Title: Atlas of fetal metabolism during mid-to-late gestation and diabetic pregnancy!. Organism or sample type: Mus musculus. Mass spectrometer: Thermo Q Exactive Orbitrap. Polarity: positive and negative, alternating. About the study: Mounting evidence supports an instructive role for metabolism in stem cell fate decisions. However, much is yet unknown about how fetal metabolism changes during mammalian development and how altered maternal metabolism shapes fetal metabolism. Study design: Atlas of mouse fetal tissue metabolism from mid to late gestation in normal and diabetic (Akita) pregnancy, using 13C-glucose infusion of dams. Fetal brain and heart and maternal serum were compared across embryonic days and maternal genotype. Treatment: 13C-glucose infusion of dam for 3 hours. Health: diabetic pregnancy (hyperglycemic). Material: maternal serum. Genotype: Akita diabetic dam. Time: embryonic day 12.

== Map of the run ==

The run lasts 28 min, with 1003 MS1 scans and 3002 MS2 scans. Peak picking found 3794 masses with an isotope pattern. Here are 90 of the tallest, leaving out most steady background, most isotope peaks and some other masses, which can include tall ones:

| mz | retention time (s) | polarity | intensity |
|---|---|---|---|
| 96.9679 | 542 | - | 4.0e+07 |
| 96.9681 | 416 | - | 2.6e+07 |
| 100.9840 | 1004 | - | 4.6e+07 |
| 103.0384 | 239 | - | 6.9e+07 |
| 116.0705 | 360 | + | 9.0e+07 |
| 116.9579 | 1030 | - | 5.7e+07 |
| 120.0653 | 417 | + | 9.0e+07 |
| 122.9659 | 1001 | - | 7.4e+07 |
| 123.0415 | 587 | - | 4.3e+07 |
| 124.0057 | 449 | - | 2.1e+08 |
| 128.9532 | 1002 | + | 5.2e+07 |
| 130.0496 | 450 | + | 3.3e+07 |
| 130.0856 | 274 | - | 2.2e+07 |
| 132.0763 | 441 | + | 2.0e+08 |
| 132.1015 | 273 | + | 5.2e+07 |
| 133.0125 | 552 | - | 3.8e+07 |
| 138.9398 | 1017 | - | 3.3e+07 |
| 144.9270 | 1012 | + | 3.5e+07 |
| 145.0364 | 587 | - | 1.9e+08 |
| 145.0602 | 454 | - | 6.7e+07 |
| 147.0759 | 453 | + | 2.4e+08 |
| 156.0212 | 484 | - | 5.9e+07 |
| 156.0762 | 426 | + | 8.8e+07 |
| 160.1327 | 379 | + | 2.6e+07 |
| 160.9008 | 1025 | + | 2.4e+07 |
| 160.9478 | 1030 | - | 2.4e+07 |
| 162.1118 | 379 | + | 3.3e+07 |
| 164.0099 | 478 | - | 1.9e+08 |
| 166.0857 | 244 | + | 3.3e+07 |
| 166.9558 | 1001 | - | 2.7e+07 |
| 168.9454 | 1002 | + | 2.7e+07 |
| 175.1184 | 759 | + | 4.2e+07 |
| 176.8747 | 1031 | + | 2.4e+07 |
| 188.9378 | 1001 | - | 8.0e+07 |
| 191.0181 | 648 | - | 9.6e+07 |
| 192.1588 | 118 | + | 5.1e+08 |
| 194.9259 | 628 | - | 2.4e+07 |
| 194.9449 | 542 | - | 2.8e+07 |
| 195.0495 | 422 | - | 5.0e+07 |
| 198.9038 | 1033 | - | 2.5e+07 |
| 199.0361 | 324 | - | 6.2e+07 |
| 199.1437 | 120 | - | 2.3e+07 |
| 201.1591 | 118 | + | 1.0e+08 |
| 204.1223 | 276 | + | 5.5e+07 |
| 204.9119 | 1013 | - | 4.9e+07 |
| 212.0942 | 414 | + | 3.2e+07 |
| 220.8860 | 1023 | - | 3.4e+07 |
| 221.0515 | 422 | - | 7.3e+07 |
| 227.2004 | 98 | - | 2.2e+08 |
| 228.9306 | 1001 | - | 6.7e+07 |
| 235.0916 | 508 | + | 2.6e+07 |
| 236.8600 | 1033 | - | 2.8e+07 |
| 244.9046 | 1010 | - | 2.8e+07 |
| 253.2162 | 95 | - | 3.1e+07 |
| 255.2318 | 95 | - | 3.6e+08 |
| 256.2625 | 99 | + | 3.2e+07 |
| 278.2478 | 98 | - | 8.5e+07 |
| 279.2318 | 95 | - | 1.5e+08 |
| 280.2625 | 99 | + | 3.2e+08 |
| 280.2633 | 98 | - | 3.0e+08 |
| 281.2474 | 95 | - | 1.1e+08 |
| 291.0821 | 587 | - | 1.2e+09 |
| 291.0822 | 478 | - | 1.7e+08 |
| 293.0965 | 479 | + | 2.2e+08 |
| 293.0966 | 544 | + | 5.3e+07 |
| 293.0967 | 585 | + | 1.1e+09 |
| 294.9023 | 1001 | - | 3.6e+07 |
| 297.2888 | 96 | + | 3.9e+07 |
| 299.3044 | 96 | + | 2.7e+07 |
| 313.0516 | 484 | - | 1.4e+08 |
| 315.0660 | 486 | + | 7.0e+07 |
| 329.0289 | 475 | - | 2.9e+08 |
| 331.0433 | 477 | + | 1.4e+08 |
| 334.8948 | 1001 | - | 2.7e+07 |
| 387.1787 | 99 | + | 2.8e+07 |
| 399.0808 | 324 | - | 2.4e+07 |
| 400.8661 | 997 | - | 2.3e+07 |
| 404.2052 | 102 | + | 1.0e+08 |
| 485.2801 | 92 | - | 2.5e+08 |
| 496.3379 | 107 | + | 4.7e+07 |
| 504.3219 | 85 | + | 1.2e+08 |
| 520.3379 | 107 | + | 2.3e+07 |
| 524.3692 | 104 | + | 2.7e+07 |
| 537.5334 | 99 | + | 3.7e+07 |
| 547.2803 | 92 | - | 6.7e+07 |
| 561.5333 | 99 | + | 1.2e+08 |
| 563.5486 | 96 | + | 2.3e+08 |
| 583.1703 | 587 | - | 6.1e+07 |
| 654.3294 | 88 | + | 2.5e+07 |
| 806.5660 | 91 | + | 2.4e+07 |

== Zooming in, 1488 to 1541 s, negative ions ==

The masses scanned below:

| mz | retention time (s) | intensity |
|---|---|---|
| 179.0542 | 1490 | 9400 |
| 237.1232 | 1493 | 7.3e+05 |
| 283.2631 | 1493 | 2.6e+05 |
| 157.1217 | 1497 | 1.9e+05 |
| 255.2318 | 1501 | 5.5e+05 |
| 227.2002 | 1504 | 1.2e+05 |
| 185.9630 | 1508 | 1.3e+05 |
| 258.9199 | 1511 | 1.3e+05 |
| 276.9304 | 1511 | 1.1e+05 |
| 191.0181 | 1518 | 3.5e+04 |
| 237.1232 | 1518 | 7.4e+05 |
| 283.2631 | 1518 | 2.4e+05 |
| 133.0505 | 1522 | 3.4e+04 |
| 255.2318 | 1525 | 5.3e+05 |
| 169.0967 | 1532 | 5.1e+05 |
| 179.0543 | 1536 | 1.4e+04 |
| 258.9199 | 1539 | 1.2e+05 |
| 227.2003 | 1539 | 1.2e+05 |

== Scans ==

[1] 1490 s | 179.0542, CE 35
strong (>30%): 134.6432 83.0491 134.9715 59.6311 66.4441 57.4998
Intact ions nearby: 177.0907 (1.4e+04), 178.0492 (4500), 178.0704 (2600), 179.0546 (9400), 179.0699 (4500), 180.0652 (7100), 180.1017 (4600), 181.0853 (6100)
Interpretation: Best ion formula, uncertain: C6H11O6-. A better scan would help confirm this. Much of the strong signal is not assigned to this ion.

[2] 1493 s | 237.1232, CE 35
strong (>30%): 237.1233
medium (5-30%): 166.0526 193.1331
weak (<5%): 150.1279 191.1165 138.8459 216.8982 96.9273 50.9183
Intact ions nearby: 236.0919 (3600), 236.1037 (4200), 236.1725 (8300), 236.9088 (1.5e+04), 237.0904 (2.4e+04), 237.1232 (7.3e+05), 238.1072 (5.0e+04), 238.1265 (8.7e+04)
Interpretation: Best ion formula, uncertain: C12H17N2O3-.

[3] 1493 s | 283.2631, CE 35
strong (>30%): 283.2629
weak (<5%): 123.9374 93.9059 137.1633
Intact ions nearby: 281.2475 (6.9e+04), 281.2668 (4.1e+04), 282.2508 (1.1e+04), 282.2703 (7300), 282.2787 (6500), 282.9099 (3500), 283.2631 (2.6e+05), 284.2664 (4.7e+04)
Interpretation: Ion formula C18H35O2-; adduct and structure open.

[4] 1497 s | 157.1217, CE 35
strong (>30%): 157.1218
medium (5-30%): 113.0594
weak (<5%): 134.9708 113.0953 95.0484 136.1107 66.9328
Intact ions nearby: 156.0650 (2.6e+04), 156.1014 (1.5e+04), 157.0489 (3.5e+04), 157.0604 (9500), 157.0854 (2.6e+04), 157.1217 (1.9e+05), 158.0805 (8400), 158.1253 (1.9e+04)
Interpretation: Ion formula C9H17O2-; adduct and structure open. A better scan would help confirm this.

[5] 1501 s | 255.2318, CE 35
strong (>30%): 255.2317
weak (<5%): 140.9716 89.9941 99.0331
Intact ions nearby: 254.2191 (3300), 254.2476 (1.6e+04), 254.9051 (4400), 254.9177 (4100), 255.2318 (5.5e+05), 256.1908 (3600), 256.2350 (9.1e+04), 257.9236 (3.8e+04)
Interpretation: Ion formula C16H31O2-; adduct and structure open.

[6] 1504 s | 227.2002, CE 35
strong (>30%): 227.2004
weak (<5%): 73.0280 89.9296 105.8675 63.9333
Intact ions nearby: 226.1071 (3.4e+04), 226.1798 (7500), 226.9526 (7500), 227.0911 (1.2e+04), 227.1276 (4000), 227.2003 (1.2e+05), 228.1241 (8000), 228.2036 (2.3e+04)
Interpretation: Best ion formula, uncertain: C14H27O2-.

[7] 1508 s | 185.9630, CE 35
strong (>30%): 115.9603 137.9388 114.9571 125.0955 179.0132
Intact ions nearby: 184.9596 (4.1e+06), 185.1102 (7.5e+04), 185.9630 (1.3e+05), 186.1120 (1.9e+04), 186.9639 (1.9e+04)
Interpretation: Reads as inorganic or metal-containing ion.

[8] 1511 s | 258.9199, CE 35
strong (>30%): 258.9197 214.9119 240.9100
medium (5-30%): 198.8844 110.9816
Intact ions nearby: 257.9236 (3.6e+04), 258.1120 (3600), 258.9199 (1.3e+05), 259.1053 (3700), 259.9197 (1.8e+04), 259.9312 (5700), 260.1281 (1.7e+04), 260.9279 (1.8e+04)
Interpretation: Reads as inorganic or metal-containing ion.

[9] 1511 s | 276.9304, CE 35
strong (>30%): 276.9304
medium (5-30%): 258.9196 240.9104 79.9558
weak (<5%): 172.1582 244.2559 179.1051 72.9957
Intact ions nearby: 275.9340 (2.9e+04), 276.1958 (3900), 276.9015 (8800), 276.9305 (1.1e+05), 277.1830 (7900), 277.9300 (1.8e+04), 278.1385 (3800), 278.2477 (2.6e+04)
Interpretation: Mass differences fit H2O to 258.9196, 2 H2O to 240.9104.

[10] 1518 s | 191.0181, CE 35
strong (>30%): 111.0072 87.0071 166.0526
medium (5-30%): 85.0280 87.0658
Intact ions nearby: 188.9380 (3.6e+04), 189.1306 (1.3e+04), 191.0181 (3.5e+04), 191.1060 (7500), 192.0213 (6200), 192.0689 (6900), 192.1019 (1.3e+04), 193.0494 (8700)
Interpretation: Best ion formula, uncertain: C6H7O7-. A better scan would help confirm this. Much of the strong signal is not assigned to this ion.

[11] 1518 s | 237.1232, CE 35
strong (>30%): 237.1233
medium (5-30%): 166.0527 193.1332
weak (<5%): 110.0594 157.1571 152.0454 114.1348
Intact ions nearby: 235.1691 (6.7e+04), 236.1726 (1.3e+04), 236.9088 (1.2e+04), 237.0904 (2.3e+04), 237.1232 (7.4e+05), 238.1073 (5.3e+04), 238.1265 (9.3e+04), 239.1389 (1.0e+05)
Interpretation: Best ion formula, uncertain: C12H17N2O3-. A better scan would help confirm this.

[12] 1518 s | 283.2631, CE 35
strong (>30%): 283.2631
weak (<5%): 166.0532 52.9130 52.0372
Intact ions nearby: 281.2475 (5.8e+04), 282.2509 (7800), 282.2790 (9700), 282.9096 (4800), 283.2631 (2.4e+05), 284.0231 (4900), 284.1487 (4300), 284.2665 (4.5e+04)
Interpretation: Ion formula C18H35O2-; adduct and structure open.

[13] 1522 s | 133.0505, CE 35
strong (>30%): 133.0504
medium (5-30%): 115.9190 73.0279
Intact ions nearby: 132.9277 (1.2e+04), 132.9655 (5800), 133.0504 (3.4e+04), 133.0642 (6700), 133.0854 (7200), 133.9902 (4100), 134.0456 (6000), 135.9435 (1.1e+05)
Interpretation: Best ion formula, uncertain: C5H9O4-. A better scan would help confirm this.

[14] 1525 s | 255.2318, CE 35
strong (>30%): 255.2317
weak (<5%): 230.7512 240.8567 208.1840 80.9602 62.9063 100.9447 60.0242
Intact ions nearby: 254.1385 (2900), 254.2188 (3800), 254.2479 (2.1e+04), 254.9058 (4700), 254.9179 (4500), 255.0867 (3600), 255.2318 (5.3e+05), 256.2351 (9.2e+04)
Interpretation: Best ion formula, uncertain: C16H31O2-.

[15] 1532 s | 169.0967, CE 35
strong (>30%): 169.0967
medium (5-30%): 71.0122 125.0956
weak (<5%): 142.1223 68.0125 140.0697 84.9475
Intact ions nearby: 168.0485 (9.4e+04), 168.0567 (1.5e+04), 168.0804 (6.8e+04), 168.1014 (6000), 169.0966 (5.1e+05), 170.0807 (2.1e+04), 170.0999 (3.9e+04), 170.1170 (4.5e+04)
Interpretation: Ion formula C8H13N2O2-; adduct and structure open. A better scan would help confirm this.

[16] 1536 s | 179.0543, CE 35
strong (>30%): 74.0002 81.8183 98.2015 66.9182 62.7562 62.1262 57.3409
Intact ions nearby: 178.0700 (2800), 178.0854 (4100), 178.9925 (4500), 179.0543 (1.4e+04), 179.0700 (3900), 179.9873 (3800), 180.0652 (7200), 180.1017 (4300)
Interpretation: Best ion formula, uncertain: C6H11O6-. Another ion of the same compound would help confirm this. Much of the strong signal is not assigned to this ion.

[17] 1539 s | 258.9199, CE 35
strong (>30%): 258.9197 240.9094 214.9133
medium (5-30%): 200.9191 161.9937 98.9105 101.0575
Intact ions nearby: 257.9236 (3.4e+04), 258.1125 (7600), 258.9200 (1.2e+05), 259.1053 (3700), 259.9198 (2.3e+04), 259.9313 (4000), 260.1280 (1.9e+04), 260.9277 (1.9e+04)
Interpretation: Reads as inorganic or metal-containing ion.

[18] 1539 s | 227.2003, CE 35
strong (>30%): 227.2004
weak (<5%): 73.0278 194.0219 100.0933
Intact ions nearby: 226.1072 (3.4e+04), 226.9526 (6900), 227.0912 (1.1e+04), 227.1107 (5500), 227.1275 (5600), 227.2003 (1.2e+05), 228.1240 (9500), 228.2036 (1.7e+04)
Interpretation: Best ion formula, uncertain: C14H27O2-.

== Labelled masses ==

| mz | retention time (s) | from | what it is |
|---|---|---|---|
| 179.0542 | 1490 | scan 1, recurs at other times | tentatively C6H11O6- (the spectrum may be mixed) (perhaps background, or a peak's tail) |
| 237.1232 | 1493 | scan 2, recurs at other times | tentatively C12H17N2O3- (perhaps background, or a peak's tail) |
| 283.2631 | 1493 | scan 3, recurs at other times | probably C18H35O2- (perhaps background, or a peak's tail) |
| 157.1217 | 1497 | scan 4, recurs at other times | probably C9H17O2- (perhaps background, or a peak's tail) |
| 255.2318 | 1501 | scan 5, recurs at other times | probably C16H31O2- (perhaps background, or a peak's tail) |
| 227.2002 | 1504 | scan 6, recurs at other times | tentatively C14H27O2- (perhaps background, or a peak's tail) |
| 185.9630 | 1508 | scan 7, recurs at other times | probably an inorganic or metal-containing ion (perhaps background, or a peak's tail) |
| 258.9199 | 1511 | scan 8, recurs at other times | probably an inorganic or metal-containing ion (perhaps background, or a peak's tail) |
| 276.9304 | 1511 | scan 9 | unassigned |
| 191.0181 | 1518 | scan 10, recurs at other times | tentatively C6H7O7- (the spectrum may be mixed) (perhaps background, or a peak's tail) |
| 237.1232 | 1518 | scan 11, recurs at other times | tentatively C12H17N2O3- (perhaps background, or a peak's tail) |
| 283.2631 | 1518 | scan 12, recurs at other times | probably C18H35O2- (perhaps background, or a peak's tail) |
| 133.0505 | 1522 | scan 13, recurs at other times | tentatively C5H9O4- (perhaps background, or a peak's tail) |
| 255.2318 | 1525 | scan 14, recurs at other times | tentatively C16H31O2- (perhaps background, or a peak's tail) |
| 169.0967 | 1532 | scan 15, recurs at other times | probably C8H13N2O2- (perhaps background, or a peak's tail) |
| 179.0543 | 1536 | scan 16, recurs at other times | tentatively C6H11O6- (the spectrum may be mixed) (perhaps background, or a peak's tail) |
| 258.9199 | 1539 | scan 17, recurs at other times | probably an inorganic or metal-containing ion (perhaps background, or a peak's tail) |
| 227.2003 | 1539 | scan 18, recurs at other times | tentatively C14H27O2- (perhaps background, or a peak's tail) |